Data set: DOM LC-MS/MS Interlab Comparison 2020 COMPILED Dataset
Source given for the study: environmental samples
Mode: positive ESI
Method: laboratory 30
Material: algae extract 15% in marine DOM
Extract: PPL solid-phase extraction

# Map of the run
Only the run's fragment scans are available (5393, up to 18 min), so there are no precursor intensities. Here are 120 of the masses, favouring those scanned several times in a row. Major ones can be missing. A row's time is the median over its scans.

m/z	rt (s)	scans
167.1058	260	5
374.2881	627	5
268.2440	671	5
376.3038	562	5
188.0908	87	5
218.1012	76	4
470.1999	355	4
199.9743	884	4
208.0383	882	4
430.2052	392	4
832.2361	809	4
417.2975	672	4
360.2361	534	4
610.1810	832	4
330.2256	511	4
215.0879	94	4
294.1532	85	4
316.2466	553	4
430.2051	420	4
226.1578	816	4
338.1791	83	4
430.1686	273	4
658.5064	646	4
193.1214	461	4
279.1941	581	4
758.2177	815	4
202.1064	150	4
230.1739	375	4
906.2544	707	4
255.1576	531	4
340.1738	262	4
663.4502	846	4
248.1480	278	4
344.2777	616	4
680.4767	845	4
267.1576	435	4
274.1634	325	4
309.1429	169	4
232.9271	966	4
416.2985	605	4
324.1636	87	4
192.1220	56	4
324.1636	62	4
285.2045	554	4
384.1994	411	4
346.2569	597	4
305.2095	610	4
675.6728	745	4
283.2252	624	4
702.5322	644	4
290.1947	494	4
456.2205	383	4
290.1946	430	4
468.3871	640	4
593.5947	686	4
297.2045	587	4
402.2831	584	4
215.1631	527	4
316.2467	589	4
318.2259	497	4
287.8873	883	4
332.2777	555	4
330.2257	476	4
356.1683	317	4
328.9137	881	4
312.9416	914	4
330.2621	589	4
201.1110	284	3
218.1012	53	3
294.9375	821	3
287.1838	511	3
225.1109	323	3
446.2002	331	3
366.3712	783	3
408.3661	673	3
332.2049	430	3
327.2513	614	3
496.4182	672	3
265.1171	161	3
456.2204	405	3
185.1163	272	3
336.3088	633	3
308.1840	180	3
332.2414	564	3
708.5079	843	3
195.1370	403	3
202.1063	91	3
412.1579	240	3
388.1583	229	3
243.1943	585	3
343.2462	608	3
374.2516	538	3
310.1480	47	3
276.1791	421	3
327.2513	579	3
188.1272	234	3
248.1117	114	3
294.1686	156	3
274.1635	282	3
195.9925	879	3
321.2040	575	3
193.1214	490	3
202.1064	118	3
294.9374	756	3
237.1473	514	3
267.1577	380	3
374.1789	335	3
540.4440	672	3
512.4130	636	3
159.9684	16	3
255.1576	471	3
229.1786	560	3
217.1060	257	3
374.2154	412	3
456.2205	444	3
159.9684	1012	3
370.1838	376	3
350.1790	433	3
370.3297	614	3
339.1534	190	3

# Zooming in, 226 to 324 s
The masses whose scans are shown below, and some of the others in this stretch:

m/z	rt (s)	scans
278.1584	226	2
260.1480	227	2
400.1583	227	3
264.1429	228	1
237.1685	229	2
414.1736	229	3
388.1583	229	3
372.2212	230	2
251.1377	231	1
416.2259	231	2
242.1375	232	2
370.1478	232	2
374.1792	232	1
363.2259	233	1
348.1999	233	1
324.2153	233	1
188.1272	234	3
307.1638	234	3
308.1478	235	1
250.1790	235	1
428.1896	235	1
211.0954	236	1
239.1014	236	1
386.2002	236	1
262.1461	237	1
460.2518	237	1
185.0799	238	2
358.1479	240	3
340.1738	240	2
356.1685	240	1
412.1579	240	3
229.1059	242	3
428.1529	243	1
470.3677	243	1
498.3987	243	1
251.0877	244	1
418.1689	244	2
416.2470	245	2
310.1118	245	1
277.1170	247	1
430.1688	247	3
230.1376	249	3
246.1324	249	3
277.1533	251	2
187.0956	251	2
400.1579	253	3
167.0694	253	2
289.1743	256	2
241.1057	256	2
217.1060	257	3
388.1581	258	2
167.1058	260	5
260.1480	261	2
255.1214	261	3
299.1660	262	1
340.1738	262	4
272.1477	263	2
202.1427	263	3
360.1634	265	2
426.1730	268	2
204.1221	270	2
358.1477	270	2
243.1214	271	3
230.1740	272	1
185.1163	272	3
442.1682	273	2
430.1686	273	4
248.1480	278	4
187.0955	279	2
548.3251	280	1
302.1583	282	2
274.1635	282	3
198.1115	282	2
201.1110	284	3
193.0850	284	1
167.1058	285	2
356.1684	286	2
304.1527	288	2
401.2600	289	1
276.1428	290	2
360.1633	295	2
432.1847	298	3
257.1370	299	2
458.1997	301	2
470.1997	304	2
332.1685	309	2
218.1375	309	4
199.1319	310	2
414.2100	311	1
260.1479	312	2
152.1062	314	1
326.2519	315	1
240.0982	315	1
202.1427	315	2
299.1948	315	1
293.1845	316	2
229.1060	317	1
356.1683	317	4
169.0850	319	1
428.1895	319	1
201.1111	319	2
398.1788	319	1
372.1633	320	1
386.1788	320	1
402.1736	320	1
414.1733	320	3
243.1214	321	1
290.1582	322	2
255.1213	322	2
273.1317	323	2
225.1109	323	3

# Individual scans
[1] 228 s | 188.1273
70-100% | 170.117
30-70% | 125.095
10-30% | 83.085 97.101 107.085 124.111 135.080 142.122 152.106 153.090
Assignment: Tentatively 9-amino-9-oxononanoic acid, NC(=O)CCCCCCCC(=O)O (C9H17NO3, [M+H]+). Estimated probability 0.53.
Structure candidates for C9H17NO3 [M+H]+, most likely first: 9-amino-9-oxononanoic acid, NC(=O)CCCCCCCC(=O)O 0.53; 8-amino-7-oxononanoic acid, CC(N)C(=O)CCCCCC(=O)O 0.07; 8-amino-2-methyl-8-oxooctanoic acid, CC(CCCCCC(N)=O)C(=O)O 0.05; something else 0.35
Peak formulas, by exact mass: m/z 170.117 C9H16NO2+ loss of H2O; m/z 153.090 C9H13O2+ loss of H2O + NH3; m/z 152.106 C9H14NO+ loss of 2 H2O; m/z 142.122 C8H16NO+ loss of CH2O2; m/z 135.080 C9H11O+ loss of 2 H2O + NH3; m/z 125.095 C8H13O+ loss of CH5NO2; m/z 124.111 C8H14N+ loss of CH2O2 + H2O; m/z 107.085 C8H11+; m/z 97.101 C7H13+ loss of C2H5NO3; m/z 83.085 C6H11+

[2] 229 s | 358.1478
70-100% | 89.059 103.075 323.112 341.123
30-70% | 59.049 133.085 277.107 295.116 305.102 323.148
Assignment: The ion is C16H24NO8+. Estimated probability 1.00.
Peak formulas, by exact mass: m/z 295.116 C15H19O6+ loss of CH5NO2; m/z 133.085 C6H13O3+; m/z 103.075 C5H11O2+; m/z 89.059 C4H9O2+; m/z 59.049 C3H7O+

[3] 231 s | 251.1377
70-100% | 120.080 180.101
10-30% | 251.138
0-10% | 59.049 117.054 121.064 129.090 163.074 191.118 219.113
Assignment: [M+H]+ of C13H18N2O3; a weak lead is COC(=O)C(Cc1ccccc1)NC(=O)C(C)N or something close to it. Estimated probability 0.51. Likely class: Carboxylic acids and derivatives.
Peak formulas, by exact mass: m/z 251.138 C13H19N2O3+ precursor; m/z 180.101 C10H14NO2+ loss of C3H5NO; m/z 163.074 C10H11O2+ loss of C3H8N2O; m/z 129.090 C7H13O2+; m/z 120.080 C8H10N+; m/z 117.054 C5H9O3+

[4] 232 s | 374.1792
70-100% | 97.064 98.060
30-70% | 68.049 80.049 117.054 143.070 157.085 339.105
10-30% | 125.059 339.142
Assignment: Tentative composition C17H28NO8+. Estimated probability 0.83.
Peak formulas, by exact mass: m/z 339.142 C17H23O7+ loss of H2O + NH3; m/z 157.085 C8H13O3+; m/z 143.070 C7H11O3+; m/z 125.059 C7H9O2+; m/z 117.054 C5H9O3+; m/z 97.064 C6H9O+

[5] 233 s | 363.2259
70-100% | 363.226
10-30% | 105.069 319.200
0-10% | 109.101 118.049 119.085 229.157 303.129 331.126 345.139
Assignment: Tentative composition C20H31N2O4+. A better scan would help confirm this. Estimated probability 0.90.
Peak formulas, by exact mass: m/z 363.226 C20H31N2O4+ precursor; m/z 319.200 C18H27N2O3+ loss of C2H4O; m/z 229.157 C16H21O+; m/z 119.085 C9H11+; m/z 118.049 C4H8NO3+; m/z 109.101 C8H13+; m/z 105.069 C8H9+

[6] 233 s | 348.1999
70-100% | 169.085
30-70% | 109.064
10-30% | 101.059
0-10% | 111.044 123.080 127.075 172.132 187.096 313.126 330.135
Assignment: C16H30NO7+; most likely C16H26O7 as [M+NH4]+. No structure assigned. Estimated probability 0.86.
Peak formulas, by exact mass: m/z 187.096 C9H15O4+; m/z 172.132 C9H18NO2+; m/z 169.085 C9H13O3+; m/z 127.075 C7H11O2+; m/z 123.080 C8H11O+; m/z 111.044 C6H7O2+; m/z 109.064 C7H9O+; m/z 101.059 C5H9O2+

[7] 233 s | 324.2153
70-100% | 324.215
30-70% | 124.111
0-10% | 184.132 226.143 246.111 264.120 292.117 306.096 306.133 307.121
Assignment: C18H30NO4+; most likely C18H29NO4 as [M+H]+. No structure assigned. Estimated probability 0.86.
Peak formulas, by exact mass: m/z 324.215 C18H30NO4+ precursor; m/z 226.143 C12H20NO3+ loss of C6H10O; m/z 184.132 C10H18NO2+; m/z 124.111 C8H14N+

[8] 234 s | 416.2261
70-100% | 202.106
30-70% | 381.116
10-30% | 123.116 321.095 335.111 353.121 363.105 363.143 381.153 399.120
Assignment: Tentative composition C20H34NO8+. A better scan would help confirm this. Some main peaks are unassigned, so the spectrum may be mixed.

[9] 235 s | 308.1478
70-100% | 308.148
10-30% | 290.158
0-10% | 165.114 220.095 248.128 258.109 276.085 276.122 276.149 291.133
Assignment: The ion is C16H22NO5+.

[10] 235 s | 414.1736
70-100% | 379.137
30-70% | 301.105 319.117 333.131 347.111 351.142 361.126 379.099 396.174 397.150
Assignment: Neutral losses: H2O + NH3 to 379.137. Formula: undetermined. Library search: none.

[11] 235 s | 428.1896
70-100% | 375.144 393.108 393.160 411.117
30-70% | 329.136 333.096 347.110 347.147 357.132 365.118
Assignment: Tentative composition C20H30NO9+. Another ion of the same compound would help confirm this.

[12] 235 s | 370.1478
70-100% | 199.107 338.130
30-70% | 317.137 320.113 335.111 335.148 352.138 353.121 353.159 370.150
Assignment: Tentative composition C17H24NO8+.

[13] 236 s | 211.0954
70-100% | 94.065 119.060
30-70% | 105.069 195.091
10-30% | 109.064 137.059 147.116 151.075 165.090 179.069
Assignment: The ion is C11H15O4+. Some main peaks are unassigned, so the spectrum may be mixed.

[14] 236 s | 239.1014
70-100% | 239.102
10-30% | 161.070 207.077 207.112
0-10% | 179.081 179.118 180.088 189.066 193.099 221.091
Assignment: C11H15N2O4+; most likely C11H14N2O4 as [M+H]+. No structure assigned.

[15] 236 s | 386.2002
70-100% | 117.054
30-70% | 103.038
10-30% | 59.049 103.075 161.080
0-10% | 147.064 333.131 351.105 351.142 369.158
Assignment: [M+NH4]+ of C15H28O10; a weak lead is COC(=O)COCCOCCOCCOCCOCCOCC(=O)O or something close to it. Estimated probability 0.51. Likely class: Carboxylic acids and derivatives.
Structure candidates for C15H28O10 [M+NH4]+, most likely first: COC(=O)COCCOCCOCCOCCOCCOCC(=O)O 0.27; something else 0.73
Peak formulas, by exact mass: m/z 161.080 C7H13O4+; m/z 147.064 C6H11O4+; m/z 117.054 C5H9O3+; m/z 103.075 C5H11O2+; m/z 103.038 C4H7O3+; m/z 59.049 C3H7O+

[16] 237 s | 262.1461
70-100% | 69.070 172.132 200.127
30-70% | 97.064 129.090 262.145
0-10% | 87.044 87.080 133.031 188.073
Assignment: Ranked ion formulas (unconfirmed): C12H24NO3S+ 0.82. The first would be C12H23NO3S as [M+H]+. Under C12H24NO3S+: assigned ions: 200.127 C10H18NO3+, 188.073 C8H14NO2S+, 172.132 C9H18NO2+, 133.031 C5H9O2S+, 129.090 C7H13O2+, 97.064 C6H9O+, 87.080 C5H11O+, 87.044 C4H7O2+, 69.070 C5H9+. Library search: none.

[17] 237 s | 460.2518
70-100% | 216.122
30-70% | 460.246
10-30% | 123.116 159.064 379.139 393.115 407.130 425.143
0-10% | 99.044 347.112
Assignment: Tentative composition C22H38NO9+. Estimated probability 0.56.
Peak formulas, by exact mass: m/z 460.246 C22H38NO9+ precursor; m/z 216.122 C10H18NO4+; m/z 159.064 C7H11O4+; m/z 123.116 C9H15+; m/z 99.044 C5H7O2+

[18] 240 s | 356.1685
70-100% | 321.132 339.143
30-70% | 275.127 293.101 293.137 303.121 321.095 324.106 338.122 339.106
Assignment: Tentative composition C17H26NO7+. Another ion of the same compound would help confirm this. Estimated probability 0.86.
Peak formulas, by exact mass: m/z 339.143 C17H23O7+ loss of NH3; m/z 321.132 C17H21O6+ loss of H2O + NH3; m/z 303.121 C17H19O5+ loss of 2 H2O + NH3; m/z 293.137 C16H21O5+ loss of CH5NO2; m/z 293.101 C15H17O6+; m/z 275.127 C16H19O4+

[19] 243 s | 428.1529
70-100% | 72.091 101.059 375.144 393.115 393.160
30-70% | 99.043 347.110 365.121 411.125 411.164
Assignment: The ion is C19H26NO10+. Estimated probability 0.99.
Peak formulas, by exact mass: m/z 411.125 C19H23O10+ loss of NH3; m/z 393.115 C19H21O9+ loss of H2O + NH3; m/z 365.121 C18H21O8+ loss of CH5NO2; m/z 347.110 C18H19O7+; m/z 101.059 C5H9O2+; m/z 99.043 C5H7O2+

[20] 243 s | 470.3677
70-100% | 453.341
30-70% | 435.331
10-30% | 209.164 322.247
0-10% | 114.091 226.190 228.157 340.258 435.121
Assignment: Tentatively O=C1CCCCCNC(=O)CCCCCNC(=O)CCCCCNC(=O)CCCCCN1 (C24H44N4O4, [M+NH4]+). Estimated probability 0.62. Likely class: Lactams.
Structure candidates for C24H44N4O4 [M+NH4]+, most likely first: O=C1CCCCCNC(=O)CCCCCNC(=O)CCCCCNC(=O)CCCCCN1 0.62; something else 0.38
Peak formulas, by exact mass: m/z 453.341 C24H45N4O4+ loss of NH3; m/z 435.331 C24H43N4O3+ loss of H2O + NH3; m/z 322.247 C18H32N3O2+; m/z 228.157 C12H22NO3+; m/z 226.190 C12H24N3O+; m/z 209.164 C12H21N2O+; m/z 114.091 C6H12NO+

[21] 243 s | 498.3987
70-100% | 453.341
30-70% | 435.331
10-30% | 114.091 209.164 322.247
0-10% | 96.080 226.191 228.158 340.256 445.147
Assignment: Neutral losses: C2H7N to 453.341. Small ions: 114.091 C6H12NO+. Formula: undetermined. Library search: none.

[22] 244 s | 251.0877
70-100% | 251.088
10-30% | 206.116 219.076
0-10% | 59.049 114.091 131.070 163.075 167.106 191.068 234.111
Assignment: Neutral losses: C2H4O2 to 191.068. Small ions: 131.070 C6H11O3+, 59.049 C3H7O+. Formula: undetermined. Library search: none.

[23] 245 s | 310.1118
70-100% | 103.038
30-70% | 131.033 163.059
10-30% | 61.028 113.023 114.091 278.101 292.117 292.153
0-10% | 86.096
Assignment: C11H20NO9+; most likely C11H16O9 as [M+NH4]+. No structure assigned. Estimated probability 0.84.
Peak formulas, by exact mass: m/z 163.059 C6H11O5+; m/z 131.033 C5H7O4+; m/z 113.023 C5H5O3+; m/z 103.038 C4H7O3+; m/z 61.028 C2H5O2+

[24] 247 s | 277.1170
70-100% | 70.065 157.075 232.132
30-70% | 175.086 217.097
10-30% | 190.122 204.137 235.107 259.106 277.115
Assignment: C14H17N2O4+; most likely C14H16N2O4 as [M+H]+. No structure assigned. Estimated probability 0.71.
Peak formulas, by exact mass: m/z 277.115 C14H17N2O4+ precursor; m/z 259.106 C14H15N2O3+ loss of H2O; m/z 235.107 C12H15N2O3+ loss of C2H2O; m/z 190.122 C12H16NO+ loss of C2HNO3; m/z 175.086 C10H11N2O+; m/z 157.075 C10H9N2+; m/z 70.065 C4H8N+

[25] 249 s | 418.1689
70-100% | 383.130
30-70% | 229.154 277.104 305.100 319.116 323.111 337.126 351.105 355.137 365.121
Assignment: The ion is C18H28NO10+. Estimated probability 0.99.
Peak formulas, by exact mass: m/z 365.121 C18H21O8+ loss of 2 H2O + NH3; m/z 355.137 C17H23O8+ loss of CH5NO2; m/z 351.105 C17H19O8+; m/z 337.126 C17H21O7+; m/z 323.111 C16H19O7+; m/z 319.116 C17H19O6+; m/z 305.100 C16H17O6+

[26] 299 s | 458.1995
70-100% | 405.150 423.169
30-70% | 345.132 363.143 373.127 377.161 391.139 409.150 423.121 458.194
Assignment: C21H32NO10+; most likely C21H28O10 as [M+NH4]+. No structure assigned.

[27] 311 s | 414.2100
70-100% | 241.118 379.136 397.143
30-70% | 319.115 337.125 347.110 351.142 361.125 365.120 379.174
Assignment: The ion is C20H32NO8+.

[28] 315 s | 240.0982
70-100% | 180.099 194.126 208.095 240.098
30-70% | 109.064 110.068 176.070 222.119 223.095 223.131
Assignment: The ion is C10H19KNO3+. Another ion of the same compound would help confirm this.

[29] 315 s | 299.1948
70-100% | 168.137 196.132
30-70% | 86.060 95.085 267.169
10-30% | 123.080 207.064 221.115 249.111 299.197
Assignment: Neutral losses: CH4O to 267.169. Small ions: 168.137 C10H18NO+, 123.080 C8H11O+, 95.085 C7H11+, 86.060 C4H8NO+. Ranked ion formulas (unconfirmed): C15H27N2O4+ 0.37. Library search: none.

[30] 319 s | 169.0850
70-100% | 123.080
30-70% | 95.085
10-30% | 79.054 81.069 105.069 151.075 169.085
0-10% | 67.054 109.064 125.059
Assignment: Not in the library, but it fragments like Terrein (CCCC1CC(=O)C(=O)C1=O) offset by +14.0157 = +CH2. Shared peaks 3, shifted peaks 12. So [M+H]+ of C9H12O3. Likely change: one more CH2 (methylated form or homolog). The formula is firmer than the structure.
Peak formulas, by exact mass: m/z 169.085 C9H13O3+ precursor; m/z 151.075 C9H11O2+ loss of H2O; m/z 125.059 C7H9O2+ loss of C2H4O; m/z 123.080 C8H11O+ loss of CH2O2; m/z 109.064 C7H9O+ loss of C2H4O2; m/z 105.069 C8H9+ loss of CH2O2 + H2O; m/z 95.085 C7H11+ loss of C2H2O3; m/z 81.069 C6H9+ loss of C3H4O3; m/z 79.054 C6H7+ loss of C3H6O3; m/z 67.054 C5H7+

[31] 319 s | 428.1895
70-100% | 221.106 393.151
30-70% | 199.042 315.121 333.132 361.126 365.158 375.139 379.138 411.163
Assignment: The ion is C20H30NO9+. Estimated probability 1.00.
Peak formulas, by exact mass: m/z 411.163 C20H27O9+ loss of NH3; m/z 393.151 C20H25O8+ loss of H2O + NH3; m/z 365.158 C19H25O7+ loss of CH5NO2; m/z 361.126 C19H21O7+; m/z 333.132 C18H21O6+; m/z 315.121 C18H19O5+

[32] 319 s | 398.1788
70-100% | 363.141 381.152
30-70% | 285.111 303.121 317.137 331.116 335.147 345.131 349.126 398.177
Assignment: C19H28NO8+; most likely C19H24O8 as [M+NH4]+. No structure assigned. Estimated probability 0.96.
Peak formulas, by exact mass: m/z 398.177 C19H28NO8+ precursor; m/z 381.152 C19H25O8+ loss of NH3; m/z 363.141 C19H23O7+ loss of H2O + NH3; m/z 349.126 C18H21O7+; m/z 345.131 C19H21O6+ loss of 2 H2O + NH3; m/z 335.147 C18H23O6+ loss of CH5NO2; m/z 331.116 C18H19O6+; m/z 317.137 C18H21O5+; m/z 303.121 C17H19O5+; m/z 285.111 C17H17O4+

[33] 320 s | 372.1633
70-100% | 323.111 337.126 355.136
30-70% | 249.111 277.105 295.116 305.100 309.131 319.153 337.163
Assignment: The ion is C17H26NO8+. Estimated probability 1.00.
Peak formulas, by exact mass: m/z 355.136 C17H23O8+ loss of NH3; m/z 337.126 C17H21O7+ loss of H2O + NH3; m/z 323.111 C16H19O7+; m/z 309.131 C16H21O6+ loss of CH5NO2; m/z 305.100 C16H17O6+; m/z 295.116 C15H19O6+ loss of C2H7NO2; m/z 277.105 C15H17O5+; m/z 249.111 C14H17O4+

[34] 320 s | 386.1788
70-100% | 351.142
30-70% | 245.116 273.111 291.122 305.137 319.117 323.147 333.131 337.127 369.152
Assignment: C18H28NO8+; most likely C18H24O8 as [M+NH4]+. No structure assigned. Estimated probability 0.97.
Peak formulas, by exact mass: m/z 369.152 C18H25O8+ loss of NH3; m/z 351.142 C18H23O7+ loss of H2O + NH3; m/z 337.127 C17H21O7+; m/z 333.131 C18H21O6+ loss of 2 H2O + NH3; m/z 323.147 C17H23O6+ loss of CH5NO2; m/z 319.117 C17H19O6+; m/z 305.137 C17H21O5+; m/z 291.122 C16H19O5+; m/z 273.111 C16H17O4+; m/z 245.116 C15H17O3+

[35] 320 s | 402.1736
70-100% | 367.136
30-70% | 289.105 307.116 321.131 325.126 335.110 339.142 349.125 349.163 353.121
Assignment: C18H28NO9+; most likely C18H24O9 as [M+NH4]+. No structure assigned. Estimated probability 0.95.
Peak formulas, by exact mass: m/z 367.136 C18H23O8+ loss of H2O + NH3; m/z 353.121 C17H21O8+; m/z 349.125 C18H21O7+ loss of 2 H2O + NH3; m/z 339.142 C17H23O7+ loss of CH5NO2; m/z 335.110 C17H19O7+; m/z 325.126 C16H21O7+ loss of C2H7NO2; m/z 321.131 C17H21O6+; m/z 307.116 C16H19O6+; m/z 289.105 C16H17O5+

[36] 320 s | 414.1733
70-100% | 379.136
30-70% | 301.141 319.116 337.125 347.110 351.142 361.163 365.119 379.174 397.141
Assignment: C19H28NO9+; most likely C19H24O9 as [M+NH4]+. No structure assigned. Estimated probability 0.98.
Peak formulas, by exact mass: m/z 379.136 C19H23O8+ loss of H2O + NH3; m/z 351.142 C18H23O7+ loss of CH5NO2; m/z 347.110 C18H19O7+; m/z 337.125 C17H21O7+ loss of C2H7NO2; m/z 319.116 C17H19O6+; m/z 301.141 C18H21O4+

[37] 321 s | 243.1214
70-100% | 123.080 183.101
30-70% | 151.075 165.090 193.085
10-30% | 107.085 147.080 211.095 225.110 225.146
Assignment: C12H19O5+; most likely C12H18O5 as [M+H]+. No structure assigned. Estimated probability 0.85.
Peak formulas, by exact mass: m/z 225.110 C12H17O4+ loss of H2O; m/z 211.095 C11H15O4+ loss of CH4O; m/z 193.085 C11H13O3+; m/z 183.101 C10H15O3+ loss of C2H4O2; m/z 165.090 C10H13O2+ loss of C2H6O3; m/z 151.075 C9H11O2+ loss of C3H8O3; m/z 147.080 C10H11O+; m/z 123.080 C8H11O+; m/z 107.085 C8H11+

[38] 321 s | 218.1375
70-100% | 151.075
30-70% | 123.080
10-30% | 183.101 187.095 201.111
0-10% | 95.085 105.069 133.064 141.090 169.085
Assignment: The ion is C10H20NO4+. Estimated probability 1.00.
Peak formulas, by exact mass: m/z 201.111 C10H17O4+ loss of NH3; m/z 187.095 C9H15O4+ loss of CH5N; m/z 183.101 C10H15O3+ loss of H2O + NH3; m/z 169.085 C9H13O3+; m/z 151.075 C9H11O2+; m/z 141.090 C8H13O2+ loss of C2H7NO2; m/z 123.080 C8H11O+; m/z 95.085 C7H11+

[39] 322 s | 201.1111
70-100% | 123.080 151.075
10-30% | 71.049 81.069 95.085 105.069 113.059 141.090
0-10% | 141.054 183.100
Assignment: The ion is C10H17O4+. Estimated probability 1.00.
Peak formulas, by exact mass: m/z 183.100 C10H15O3+ loss of H2O; m/z 151.075 C9H11O2+; m/z 141.090 C8H13O2+ loss of C2H4O2; m/z 141.054 C7H9O3+ loss of C3H8O; m/z 123.080 C8H11O+ loss of C2H6O3; m/z 113.059 C6H9O2+ loss of C4H8O2; m/z 105.069 C8H9+; m/z 95.085 C7H11+; m/z 81.069 C6H9+; m/z 71.049 C4H7O+

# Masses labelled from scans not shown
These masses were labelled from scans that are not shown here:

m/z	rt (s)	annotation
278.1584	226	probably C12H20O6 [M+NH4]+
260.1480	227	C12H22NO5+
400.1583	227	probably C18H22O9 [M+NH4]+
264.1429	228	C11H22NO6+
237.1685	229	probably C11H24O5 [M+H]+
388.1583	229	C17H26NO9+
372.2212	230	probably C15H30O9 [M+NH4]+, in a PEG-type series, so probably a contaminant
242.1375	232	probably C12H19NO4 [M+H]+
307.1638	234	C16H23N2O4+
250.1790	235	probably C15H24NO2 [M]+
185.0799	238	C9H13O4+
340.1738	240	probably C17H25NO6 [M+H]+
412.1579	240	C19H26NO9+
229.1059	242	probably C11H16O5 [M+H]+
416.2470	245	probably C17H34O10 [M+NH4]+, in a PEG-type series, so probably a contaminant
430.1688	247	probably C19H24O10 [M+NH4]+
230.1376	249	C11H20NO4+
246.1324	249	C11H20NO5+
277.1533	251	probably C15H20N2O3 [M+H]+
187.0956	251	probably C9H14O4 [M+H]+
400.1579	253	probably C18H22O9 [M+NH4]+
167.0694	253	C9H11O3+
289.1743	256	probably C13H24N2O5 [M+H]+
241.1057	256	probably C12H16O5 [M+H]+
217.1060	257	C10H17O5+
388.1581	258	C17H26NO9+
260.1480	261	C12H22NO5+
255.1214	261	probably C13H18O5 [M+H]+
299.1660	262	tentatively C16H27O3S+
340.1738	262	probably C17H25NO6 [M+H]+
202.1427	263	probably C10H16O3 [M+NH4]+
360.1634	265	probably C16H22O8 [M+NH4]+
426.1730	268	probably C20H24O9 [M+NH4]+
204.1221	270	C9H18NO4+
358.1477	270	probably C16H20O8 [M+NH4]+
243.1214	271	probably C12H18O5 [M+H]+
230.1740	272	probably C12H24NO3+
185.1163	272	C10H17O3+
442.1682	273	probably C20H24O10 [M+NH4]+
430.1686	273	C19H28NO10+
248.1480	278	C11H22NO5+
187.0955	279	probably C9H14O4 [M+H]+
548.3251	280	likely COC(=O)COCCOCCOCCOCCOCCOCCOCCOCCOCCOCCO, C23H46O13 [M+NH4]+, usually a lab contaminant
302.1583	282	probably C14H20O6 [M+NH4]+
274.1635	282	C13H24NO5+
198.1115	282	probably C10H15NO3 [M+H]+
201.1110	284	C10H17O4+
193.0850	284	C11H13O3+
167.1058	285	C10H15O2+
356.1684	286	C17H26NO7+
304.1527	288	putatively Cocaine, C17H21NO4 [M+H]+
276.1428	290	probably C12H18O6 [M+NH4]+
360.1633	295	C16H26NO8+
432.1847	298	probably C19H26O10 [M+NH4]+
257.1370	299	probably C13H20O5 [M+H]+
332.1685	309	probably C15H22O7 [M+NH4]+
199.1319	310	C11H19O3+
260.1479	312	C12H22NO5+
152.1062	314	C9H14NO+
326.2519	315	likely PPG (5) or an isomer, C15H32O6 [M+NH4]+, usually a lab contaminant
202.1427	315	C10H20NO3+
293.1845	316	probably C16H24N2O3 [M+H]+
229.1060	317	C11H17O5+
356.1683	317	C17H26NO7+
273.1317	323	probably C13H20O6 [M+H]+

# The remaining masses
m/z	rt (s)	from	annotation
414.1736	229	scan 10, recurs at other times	unknown (perhaps background, or a peak's tail)
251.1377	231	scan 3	tentatively COC(=O)C(Cc1ccccc1)NC(=O)C(C)N or an isomer, C13H18N2O3 [M+H]+
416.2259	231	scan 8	tentatively C20H34NO8+ (the spectrum may be mixed)
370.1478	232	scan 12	tentatively C17H24NO8+
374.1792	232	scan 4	tentatively C17H28NO8+
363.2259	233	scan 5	tentatively C20H31N2O4+
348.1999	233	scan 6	probably C16H26O7 [M+NH4]+
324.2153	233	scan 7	probably C18H29NO4 [M+H]+
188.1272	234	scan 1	tentatively 9-amino-9-oxononanoic acid, C9H17NO3 [M+H]+
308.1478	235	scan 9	probably C16H22NO5+
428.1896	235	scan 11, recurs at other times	tentatively C20H30NO9+ (perhaps background, or a peak's tail)
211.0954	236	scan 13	probably C11H15O4+ (the spectrum may be mixed)
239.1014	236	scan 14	probably C11H14N2O4 [M+H]+
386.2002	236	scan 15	tentatively COC(=O)COCCOCCOCCOCCOCCOCC(=O)O or an isomer, C15H28O10 [M+NH4]+, usually a lab contaminant
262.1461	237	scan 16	unknown
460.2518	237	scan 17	tentatively C22H38NO9+
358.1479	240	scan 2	C16H24NO8+
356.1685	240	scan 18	tentatively C17H26NO7+
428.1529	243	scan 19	C19H26NO10+
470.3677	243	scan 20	tentatively O=C1CCCCCNC(=O)CCCCCNC(=O)CCCCCNC(=O)CCCCCN1, C24H44N4O4 [M+NH4]+, usually a lab contaminant
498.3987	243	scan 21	unknown
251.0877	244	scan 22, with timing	probably [M+Na]+ of the molecule that gives 229.1059 (C11H16O5)
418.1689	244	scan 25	C18H28NO10+
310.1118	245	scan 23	probably C11H16O9 [M+NH4]+
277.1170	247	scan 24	probably C14H16N2O4 [M+H]+
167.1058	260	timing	probably [M+H-H2O]+ of the molecule that gives 202.1427 (C10H16O3)
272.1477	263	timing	probably [M+NH4]+ of the molecule that gives 255.1214 (C13H18O5)
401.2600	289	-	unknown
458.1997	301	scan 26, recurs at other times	probably C21H28O10 [M+NH4]+ (perhaps background, or a peak's tail)
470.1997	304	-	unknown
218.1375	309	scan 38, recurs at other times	C10H20NO4+ (perhaps background, or a peak's tail)
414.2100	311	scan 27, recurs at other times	probably C20H32NO8+ (perhaps background, or a peak's tail)
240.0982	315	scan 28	probably C10H19KNO3+
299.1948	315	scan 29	unknown
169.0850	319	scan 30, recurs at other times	probably C9H12O3 [M+H]+ (perhaps background, or a peak's tail)
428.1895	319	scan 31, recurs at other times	C20H30NO9+ (perhaps background, or a peak's tail)
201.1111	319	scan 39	C10H17O4+
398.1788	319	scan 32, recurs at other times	probably C19H24O8 [M+NH4]+ (perhaps background, or a peak's tail)
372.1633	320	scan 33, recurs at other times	C17H26NO8+ (perhaps background, or a peak's tail)
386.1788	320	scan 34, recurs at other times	probably C18H24O8 [M+NH4]+ (perhaps background, or a peak's tail)
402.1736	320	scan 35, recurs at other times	probably C18H24O9 [M+NH4]+ (perhaps background, or a peak's tail)
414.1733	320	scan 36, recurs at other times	probably C19H24O9 [M+NH4]+ (perhaps background, or a peak's tail)
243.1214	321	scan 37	probably C12H18O5 [M+H]+
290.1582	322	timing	probably [M+NH4]+ of the molecule that gives 273.1317 (C13H20O6)
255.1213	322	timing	probably [M+H-H2O]+ of the molecule that gives 273.1317 (C13H20O6)
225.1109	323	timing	probably [M+H-H2O]+ of the molecule that gives 243.1214 (C12H18O5)

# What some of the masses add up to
- At 242 s, 2 masses probably come from one molecule, C11H16O5: 229.1059 [M+H]+ and 251.0877 [M+Na]+.
- At 261 s, 2 masses probably come from one molecule, C13H18O5: 255.1214 [M+H]+ and 272.1477 [M+NH4]+.
- At 263 s, 2 masses probably come from one molecule, C10H16O3: 202.1427 [M+NH4]+ and 167.1058 [M+H-H2O]+.
- At 321 s, 2 masses probably come from one molecule, C12H18O5: 243.1214 [M+H]+ and 225.1109 [M+H-H2O]+.
- At 323 s, 3 masses probably come from one molecule, C13H20O6: 273.1317 [M+H]+, 290.1582 [M+NH4]+ and 255.1213 [M+H-H2O]+.